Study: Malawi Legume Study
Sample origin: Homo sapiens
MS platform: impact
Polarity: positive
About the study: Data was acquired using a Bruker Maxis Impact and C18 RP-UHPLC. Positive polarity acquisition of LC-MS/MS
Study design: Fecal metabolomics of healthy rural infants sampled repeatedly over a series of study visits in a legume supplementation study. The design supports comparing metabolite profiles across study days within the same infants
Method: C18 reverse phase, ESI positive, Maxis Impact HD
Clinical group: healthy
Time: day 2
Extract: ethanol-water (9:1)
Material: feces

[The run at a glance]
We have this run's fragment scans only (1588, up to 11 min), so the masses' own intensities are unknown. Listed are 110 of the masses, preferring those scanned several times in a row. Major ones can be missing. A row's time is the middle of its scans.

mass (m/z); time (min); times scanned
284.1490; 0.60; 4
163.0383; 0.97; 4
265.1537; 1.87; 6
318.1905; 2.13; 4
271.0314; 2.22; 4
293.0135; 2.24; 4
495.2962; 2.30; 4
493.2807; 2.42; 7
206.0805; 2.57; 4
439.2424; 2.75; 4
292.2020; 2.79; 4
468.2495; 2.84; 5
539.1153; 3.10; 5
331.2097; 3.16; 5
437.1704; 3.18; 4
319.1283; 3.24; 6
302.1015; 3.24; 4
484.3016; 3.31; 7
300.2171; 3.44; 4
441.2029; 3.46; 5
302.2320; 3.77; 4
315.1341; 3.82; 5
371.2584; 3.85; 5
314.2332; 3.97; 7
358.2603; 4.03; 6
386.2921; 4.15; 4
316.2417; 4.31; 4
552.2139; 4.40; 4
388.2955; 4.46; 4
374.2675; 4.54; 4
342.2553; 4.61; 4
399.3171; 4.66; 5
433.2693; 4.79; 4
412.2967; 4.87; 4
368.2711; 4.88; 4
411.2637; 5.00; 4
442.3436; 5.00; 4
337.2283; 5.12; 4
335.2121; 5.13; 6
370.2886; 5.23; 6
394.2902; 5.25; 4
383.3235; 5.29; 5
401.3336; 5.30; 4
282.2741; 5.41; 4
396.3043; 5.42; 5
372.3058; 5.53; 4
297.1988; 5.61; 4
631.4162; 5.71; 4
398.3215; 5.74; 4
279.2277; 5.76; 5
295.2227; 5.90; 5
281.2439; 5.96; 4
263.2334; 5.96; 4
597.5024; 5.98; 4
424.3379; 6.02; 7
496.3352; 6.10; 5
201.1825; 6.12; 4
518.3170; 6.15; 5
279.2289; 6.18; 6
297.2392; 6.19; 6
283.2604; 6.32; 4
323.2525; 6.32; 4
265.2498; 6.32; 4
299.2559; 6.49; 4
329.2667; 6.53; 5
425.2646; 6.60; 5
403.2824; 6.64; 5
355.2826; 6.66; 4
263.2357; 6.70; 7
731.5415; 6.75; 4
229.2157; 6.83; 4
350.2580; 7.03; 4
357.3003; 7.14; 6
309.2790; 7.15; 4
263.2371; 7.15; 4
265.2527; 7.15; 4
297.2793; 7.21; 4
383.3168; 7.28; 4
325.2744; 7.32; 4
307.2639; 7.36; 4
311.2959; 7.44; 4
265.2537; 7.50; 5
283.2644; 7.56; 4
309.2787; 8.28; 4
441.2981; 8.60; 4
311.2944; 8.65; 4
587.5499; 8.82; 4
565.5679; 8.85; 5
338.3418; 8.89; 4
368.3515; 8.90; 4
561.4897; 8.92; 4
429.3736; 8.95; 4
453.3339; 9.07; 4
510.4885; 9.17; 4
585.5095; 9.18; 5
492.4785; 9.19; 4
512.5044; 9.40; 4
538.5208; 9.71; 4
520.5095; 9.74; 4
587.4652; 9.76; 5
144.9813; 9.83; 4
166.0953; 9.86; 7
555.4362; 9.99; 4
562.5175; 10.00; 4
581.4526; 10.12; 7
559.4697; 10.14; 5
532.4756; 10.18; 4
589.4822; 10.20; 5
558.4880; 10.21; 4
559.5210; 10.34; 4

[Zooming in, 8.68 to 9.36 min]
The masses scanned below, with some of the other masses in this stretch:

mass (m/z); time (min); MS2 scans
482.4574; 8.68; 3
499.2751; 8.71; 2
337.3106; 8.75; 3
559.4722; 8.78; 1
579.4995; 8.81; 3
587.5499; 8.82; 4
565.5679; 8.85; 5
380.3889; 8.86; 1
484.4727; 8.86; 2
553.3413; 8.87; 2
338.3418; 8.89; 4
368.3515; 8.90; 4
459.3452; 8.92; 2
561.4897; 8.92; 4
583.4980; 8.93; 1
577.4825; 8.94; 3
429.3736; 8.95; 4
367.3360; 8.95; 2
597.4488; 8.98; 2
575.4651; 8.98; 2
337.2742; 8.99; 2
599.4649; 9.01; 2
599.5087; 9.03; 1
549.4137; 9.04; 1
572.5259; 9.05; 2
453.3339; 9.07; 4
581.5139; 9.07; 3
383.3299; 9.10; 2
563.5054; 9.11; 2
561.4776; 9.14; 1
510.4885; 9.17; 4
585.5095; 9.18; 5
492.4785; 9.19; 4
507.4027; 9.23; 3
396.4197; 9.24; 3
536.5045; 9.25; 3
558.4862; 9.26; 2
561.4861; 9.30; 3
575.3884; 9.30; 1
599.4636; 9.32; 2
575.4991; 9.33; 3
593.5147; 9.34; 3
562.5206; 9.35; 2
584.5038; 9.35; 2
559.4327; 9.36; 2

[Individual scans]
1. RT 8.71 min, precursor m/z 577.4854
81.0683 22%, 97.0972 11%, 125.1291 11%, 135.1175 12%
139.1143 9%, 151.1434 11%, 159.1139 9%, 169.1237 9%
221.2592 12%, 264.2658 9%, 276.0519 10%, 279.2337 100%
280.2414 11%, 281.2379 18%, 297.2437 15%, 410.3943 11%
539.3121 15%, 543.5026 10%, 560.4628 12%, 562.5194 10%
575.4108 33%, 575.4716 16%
Ion formula probably C36H65O5+. A better scan would help confirm this.

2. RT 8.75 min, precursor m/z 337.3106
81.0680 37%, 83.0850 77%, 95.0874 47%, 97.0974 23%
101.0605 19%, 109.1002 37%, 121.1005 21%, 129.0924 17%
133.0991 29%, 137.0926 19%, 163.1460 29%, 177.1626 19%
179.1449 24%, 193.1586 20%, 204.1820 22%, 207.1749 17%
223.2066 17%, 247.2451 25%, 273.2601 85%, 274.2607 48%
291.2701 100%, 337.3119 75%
Ion formula probably C22H41O2+. A better scan would help confirm this.

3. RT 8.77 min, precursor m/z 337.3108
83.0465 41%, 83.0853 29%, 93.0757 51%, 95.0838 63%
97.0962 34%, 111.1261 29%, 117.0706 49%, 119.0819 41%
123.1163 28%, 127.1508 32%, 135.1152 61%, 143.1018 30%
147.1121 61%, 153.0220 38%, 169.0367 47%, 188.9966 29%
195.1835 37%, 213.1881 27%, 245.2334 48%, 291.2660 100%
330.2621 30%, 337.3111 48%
Tentatively the lipid FA 20:2 ethyl ester (C22H40O2, [M+H]+).

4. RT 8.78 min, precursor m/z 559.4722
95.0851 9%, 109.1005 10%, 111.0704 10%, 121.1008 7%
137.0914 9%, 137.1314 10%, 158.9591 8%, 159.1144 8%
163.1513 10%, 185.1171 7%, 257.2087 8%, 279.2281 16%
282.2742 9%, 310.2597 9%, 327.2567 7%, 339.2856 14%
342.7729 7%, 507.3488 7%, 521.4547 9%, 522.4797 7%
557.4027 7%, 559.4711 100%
Ion formula probably C36H63O4+.

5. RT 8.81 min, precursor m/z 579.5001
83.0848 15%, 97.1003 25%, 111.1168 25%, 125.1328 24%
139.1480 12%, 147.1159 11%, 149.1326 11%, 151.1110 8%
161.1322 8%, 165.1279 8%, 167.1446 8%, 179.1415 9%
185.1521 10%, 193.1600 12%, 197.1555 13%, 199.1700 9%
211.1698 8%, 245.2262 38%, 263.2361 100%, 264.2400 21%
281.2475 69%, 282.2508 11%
Ion C36H67O5+, likely [M+H]+ of C36H66O5; structure open. Class: Fatty Acyls.
Chance of each structure for C36H66O5 [M+H]+:
CCCCCCC(O)CC=CCCCCCCCC(=O)OC(CC=CCCCCCCCC(=O)O)CCCCCC (0.22)
CCCCCC=CCC(CCCCCCCCC(=O)O)OC(CC=CCCCCC)CCCCCCCCC(=O)O (0.05)
10-[(Z)-10-hydroxyoctadec-12-enoyl]oxyoctadec-12-enoic acid, CCCCCC=CCC(O)CCCCCCCCC(=O)OC(CC=CCCCCC)CCCCCCCCC(=O)O (0.05)
CCCCCCC(CC=CCCCCCCCC(=O)O)OC(CC=CCCCCCCCC(=O)O)CCCCCC (0.04)
something else (0.64)
Peak assignments:
83.0848 = C6H11+
97.1003 = C7H13+
111.1168 = C8H15+
125.1328 = C9H17+
139.1480 = C10H19+
147.1159 = C11H15+
149.1326 = C11H17+
151.1110 = C10H15O+
161.1322 = C12H17+
179.1415 = C12H19O+
185.1521 = C11H21O2+
211.1698 = C13H23O2+
245.2262 = C18H29+
263.2361 = C18H31O+
281.2475 = C18H33O2+

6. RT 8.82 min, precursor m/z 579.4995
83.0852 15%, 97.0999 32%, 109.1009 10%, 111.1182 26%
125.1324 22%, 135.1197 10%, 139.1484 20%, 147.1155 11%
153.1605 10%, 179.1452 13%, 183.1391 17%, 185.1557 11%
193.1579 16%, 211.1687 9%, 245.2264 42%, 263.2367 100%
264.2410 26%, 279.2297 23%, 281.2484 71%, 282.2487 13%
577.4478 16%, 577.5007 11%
Ion C36H67O5+, likely [M+H]+ of C36H66O5; structure open. Class: Fatty Acyls.
Chance of each structure for C36H66O5 [M+H]+:
CCCCCCC(O)CC=CCCCCCCCC(=O)OC(CC=CCCCCCCCC(=O)O)CCCCCC (0.22)
CCCCCC=CCC(CCCCCCCCC(=O)O)OC(CC=CCCCCC)CCCCCCCCC(=O)O (0.05)
10-[(Z)-10-hydroxyoctadec-12-enoyl]oxyoctadec-12-enoic acid, CCCCCC=CCC(O)CCCCCCCCC(=O)OC(CC=CCCCCC)CCCCCCCCC(=O)O (0.05)
CCCCCCC(CC=CCCCCCCCC(=O)O)OC(CC=CCCCCCCCC(=O)O)CCCCCC (0.04)
something else (0.64)
Peak assignments:
83.0852 = C6H11+
97.0999 = C7H13+
109.1009 = C8H13+
125.1324 = C9H17+
139.1484 = C10H19+
147.1155 = C11H15+
193.1579 = C13H21O+
211.1687 = C13H23O2+
245.2264 = C18H29+
263.2367 = C18H31O+
279.2297 = C18H31O2+
281.2484 = C18H33O2+

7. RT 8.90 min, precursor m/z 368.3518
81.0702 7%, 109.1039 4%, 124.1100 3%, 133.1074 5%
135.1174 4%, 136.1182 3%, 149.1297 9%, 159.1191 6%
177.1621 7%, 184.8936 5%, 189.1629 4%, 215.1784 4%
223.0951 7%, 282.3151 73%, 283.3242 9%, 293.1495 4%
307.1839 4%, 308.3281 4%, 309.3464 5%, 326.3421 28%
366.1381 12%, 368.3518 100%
Ion formula C23H46NO2+; adduct and structure open.
Peak assignments:
81.0702 = C6H9+
135.1174 = C10H15+
177.1621 = C13H21+
189.1629 = C14H21+
282.3151 = C19H40N+ (C4H6O2 lost)
326.3421 = C21H44NO+ (C2H2O lost)
368.3518 = precursor

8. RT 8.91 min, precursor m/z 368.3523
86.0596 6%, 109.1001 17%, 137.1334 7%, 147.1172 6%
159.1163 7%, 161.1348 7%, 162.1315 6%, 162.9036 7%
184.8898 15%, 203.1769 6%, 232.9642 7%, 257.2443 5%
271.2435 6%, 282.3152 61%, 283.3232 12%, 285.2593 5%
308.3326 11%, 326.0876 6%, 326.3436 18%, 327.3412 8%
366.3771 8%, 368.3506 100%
Ion formula C23H46NO2+; adduct and structure open.
Peak assignments:
86.0596 = C4H8NO+
109.1001 = C8H13+
147.1172 = C11H15+
159.1163 = C12H15+
282.3152 = C19H40N+ (C4H6O2 lost)
368.3506 = precursor

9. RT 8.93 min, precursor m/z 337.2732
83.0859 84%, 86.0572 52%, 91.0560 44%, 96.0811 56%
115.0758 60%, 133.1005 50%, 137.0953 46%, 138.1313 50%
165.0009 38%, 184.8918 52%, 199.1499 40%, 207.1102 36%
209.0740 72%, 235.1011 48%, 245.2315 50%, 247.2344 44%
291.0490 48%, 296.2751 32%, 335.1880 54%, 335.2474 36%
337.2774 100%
Ion formula C21H37O3+; adduct and structure open.

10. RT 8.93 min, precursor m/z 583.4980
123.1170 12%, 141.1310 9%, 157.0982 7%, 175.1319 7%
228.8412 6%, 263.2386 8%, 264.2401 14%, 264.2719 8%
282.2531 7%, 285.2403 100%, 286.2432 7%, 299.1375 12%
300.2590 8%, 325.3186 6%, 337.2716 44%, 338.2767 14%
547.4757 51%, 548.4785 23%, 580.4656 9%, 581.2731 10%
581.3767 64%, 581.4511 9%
Neutral losses: 2 H2O to 547.4757. Low-mass fragments fit 123.1170 C9H15+.

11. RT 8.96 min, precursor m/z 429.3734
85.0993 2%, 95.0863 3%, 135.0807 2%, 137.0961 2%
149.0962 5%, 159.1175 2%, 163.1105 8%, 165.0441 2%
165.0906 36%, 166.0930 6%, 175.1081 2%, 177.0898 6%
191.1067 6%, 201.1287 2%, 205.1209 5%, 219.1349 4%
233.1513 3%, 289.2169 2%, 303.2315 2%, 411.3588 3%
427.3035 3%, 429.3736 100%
Ion formula C29H49O2+; adduct and structure open. Class: Prenol lipids.
Chance of each structure:
Cc1c(C)c2c(c(C)c1O)C=CC(C)(CCCC(C)CCCC(C)CCCC(C)C)O2 as [M+H]+ (0.12)
Tocopherylquinone, CC1=C(C)C(=O)C(CCC(C)(O)CCCC(C)CCCC(C)CCCC(C)C)=C(C)C1=O as [M+H-H2O]+ (0.09)
Cc1c(C)c2c(c(C)c1O)CCC(C)(CCCC(C)CCCC(C)CCCC(C)(C)O)O2 as [M+H-H2O]+ (0.04)
13-hydroxy-alpha-tocopherol, Cc1c(C)c2c(c(C)c1O)CCC(C)(CCCC(C)CCCC(C)CCCC(C)CO)O2 as [M+H-H2O]+ (0.03)
something else (0.72)
Peak assignments:
135.0807 = C9H11O+
137.0961 = C9H13O+
149.0962 = C10H13O+
163.1105 = C11H15O+
165.0906 = C10H13O2+
177.0898 = C11H13O2+
191.1067 = C12H15O2+
205.1209 = C13H17O2+
289.2169 = C19H29O2+ (C10H20 lost)
303.2315 = C20H31O2+ (C9H18 lost)
411.3588 = C29H47O+ (H2O lost)
429.3736 = precursor

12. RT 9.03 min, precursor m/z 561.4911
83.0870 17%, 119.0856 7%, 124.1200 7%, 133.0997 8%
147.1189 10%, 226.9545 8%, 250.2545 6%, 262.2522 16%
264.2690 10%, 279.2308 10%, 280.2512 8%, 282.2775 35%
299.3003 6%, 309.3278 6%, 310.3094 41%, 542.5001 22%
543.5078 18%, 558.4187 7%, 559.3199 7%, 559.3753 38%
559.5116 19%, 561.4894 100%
Ion formula probably C36H65O4+. A better scan would help confirm this.

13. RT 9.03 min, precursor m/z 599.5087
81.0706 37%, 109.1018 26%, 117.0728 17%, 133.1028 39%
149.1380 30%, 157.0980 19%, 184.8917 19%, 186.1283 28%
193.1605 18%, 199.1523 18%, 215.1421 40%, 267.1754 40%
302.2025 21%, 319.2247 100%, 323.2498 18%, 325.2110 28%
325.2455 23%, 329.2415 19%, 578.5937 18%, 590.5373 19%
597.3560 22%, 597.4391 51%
Low-mass fragments fit 109.1018 C8H13+, 81.0706 C6H9+.

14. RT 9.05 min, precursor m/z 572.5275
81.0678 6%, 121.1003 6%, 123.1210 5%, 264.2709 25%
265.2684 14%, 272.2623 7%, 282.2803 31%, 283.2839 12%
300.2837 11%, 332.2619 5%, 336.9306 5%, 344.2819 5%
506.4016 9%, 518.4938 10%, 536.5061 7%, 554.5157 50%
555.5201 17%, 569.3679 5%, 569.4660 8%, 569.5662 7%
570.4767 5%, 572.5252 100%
Ion formula C34H70NO5+; adduct and structure open. A better scan would help confirm this.

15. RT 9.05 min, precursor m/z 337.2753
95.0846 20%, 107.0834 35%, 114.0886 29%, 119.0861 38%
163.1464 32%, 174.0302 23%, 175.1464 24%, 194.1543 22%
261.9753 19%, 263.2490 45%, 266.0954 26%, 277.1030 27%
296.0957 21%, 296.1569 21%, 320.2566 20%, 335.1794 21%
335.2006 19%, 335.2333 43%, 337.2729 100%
Ion formula probably C21H37O3+. A better scan would help confirm this.

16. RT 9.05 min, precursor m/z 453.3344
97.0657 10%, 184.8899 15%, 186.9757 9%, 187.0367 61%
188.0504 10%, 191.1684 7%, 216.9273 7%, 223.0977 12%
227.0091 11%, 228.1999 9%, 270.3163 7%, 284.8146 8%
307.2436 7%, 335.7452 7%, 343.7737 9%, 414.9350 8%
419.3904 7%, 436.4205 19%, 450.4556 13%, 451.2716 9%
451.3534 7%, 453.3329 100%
Ion formula probably C30H45O3+. A better scan would help confirm this. Some main peaks are unassigned, so the spectrum may be mixed.

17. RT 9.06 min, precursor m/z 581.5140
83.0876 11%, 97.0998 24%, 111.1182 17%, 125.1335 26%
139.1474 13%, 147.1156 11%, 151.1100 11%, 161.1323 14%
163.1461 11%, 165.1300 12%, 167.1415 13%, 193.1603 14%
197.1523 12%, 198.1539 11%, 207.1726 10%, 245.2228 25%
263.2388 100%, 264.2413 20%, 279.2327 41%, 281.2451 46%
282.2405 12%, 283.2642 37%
Ion formula C36H69O5+; adduct and structure open. A better scan would help confirm this.

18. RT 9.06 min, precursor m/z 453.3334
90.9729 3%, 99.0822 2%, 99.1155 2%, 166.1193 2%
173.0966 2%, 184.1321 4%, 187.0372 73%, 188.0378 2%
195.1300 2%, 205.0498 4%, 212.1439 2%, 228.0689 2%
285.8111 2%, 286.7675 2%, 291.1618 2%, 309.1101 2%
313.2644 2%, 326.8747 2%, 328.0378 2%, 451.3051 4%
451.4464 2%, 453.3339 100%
Ion formula probably C30H45O3+. A better scan would help confirm this.
Peak assignments:
187.0372 = C11H7O3+
453.3339 = precursor

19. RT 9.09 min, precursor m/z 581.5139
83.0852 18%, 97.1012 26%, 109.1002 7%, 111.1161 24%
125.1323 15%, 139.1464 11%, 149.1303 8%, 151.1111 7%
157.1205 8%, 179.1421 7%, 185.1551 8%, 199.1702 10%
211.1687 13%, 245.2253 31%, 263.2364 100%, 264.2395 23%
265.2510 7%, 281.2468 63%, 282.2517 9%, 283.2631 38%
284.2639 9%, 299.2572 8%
[M+H]+ of C36H68O5; a weak lead is 12-[(Z,12R)-12-hydroxyoctadec-9-enoyl]oxyoctadecanoic acid, CCCCCCC(O)CC=CCCCCCCCC(=O)OC(CCCCCC)CCCCCCCCCCC(=O)O or something close to it. Class: Fatty Acyls.
Chance of each structure for C36H68O5 [M+H]+:
12-[(Z,12R)-12-hydroxyoctadec-9-enoyl]oxyoctadecanoic acid, CCCCCCC(O)CC=CCCCCCCCC(=O)OC(CCCCCC)CCCCCCCCCCC(=O)O (0.24)
something else (0.76)
Peak assignments:
83.0852 = C6H11+
97.1012 = C7H13+
109.1002 = C8H13+
111.1161 = C8H15+
125.1323 = C9H17+
151.1111 = C10H15O+
179.1421 = C12H19O+
211.1687 = C13H23O2+
245.2253 = C18H29+
263.2364 = C18H31O+
265.2510 = C18H33O+
281.2468 = C18H33O2+
283.2631 = C18H35O2+
299.2572 = C18H35O3+

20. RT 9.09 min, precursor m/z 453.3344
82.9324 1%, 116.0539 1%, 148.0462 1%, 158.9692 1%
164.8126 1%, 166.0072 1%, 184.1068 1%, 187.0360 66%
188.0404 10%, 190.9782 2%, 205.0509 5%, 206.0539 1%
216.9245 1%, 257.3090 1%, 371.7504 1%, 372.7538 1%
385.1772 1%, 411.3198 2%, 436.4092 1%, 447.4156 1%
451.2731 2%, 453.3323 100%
Ion formula probably C30H45O3+. A better scan would help confirm this.

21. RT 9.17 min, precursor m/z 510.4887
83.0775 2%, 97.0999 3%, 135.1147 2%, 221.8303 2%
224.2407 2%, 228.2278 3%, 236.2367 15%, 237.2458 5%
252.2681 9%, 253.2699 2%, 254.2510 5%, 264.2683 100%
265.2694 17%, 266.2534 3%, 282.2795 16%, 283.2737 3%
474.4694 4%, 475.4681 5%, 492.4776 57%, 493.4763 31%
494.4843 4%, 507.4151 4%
Level 3: Cer 18:1;O2/14:0 | C32H63NO3 | [M+H]+.
Peak assignments:
236.2367 = C16H30N+
252.2681 = C17H34N+
264.2683 = C18H34N+
282.2795 = C18H36NO+
492.4776 = C32H62NO2+ (H2O lost)

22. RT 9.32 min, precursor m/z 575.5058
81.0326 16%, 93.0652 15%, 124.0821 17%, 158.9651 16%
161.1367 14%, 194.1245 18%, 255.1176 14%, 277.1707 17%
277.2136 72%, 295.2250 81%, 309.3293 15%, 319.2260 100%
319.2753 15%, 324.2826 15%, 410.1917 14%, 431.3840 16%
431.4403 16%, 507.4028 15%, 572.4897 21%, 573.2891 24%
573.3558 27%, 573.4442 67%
Ranked ion formulas (unconfirmed): C37H67O4+ 0.13.

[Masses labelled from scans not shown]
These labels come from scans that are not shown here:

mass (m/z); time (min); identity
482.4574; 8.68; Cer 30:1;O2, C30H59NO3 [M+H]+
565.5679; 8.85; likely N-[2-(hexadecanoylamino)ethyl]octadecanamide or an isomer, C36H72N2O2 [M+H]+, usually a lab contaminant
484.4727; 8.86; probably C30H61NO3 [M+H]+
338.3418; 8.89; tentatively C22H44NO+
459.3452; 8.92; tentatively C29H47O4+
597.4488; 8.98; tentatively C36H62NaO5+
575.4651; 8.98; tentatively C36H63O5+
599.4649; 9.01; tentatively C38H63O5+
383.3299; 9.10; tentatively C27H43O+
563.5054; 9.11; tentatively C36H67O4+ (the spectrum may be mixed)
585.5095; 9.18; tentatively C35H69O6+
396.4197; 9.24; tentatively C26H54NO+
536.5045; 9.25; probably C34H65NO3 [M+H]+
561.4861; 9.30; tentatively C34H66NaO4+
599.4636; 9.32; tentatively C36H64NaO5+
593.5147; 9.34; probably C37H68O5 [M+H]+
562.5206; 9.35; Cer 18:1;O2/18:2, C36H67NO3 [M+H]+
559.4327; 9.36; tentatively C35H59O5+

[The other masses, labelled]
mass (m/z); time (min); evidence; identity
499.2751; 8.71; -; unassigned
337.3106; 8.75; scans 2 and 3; tentatively FA 20:2 ethyl ester, C22H40O2 [M+H]+
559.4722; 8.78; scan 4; tentatively C36H63O4+
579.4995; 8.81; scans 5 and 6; probably C36H66O5 [M+H]+
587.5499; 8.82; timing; probably [M+Na]+ of the molecule that gives 565.5679 (likely N-[2-(hexadecanoylamino)ethyl]octadecanamide or an isomer), usually a lab contaminant
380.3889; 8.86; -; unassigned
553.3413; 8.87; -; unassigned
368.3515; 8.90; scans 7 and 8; C23H46NO2+
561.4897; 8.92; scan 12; tentatively C36H65O4+
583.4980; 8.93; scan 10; unassigned
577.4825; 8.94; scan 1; tentatively C36H65O5+
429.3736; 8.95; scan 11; C29H49O2+
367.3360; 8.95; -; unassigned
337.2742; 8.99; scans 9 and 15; probably C21H37O3+
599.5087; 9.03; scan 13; unassigned
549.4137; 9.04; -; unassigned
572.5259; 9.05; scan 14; probably C34H70NO5+
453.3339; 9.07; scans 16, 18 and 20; tentatively C30H45O3+ (the spectrum may be mixed)
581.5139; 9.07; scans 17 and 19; tentatively 12-[(Z,12R)-12-hydroxyoctadec-9-enoyl]oxyoctadecanoic acid or an isomer, C36H68O5 [M+H]+
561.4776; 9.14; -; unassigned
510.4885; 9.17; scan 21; Cer 18:1;O2/14:0, C32H63NO3 [M+H]+
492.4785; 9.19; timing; probably [M+H-H2O]+ of the molecule that gives 510.4885 (Cer 18:1;O2/14:0)
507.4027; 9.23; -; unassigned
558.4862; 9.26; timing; probably [M+Na]+ of the molecule that gives 536.5045 (C34H65NO3)
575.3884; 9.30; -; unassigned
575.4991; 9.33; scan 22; unassigned
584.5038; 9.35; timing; probably [M+Na]+ of the molecule that gives 562.5206 (Cer 18:1;O2/18:2)

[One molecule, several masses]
- At 8.85 min, 2 masses probably come from one molecule, likely N-[2-(hexadecanoylamino)ethyl]octadecanamide or an isomer (C36H72N2O2), usually a lab contaminant: 565.5679 [M+H]+ and 587.5499 [M+Na]+.
- At 9.17 min, 2 masses probably come from one molecule, Cer 18:1;O2/14:0 (C32H63NO3): 510.4885 [M+H]+ and 492.4785 [M+H-H2O]+.
- At 9.25 min, 2 masses probably come from one molecule, C34H65NO3: 536.5045 [M+H]+ and 558.4862 [M+Na]+.
- At 9.35 min, 2 masses probably come from one molecule, Cer 18:1;O2/18:2 (C36H67NO3): 562.5206 [M+H]+ and 584.5038 [M+Na]+.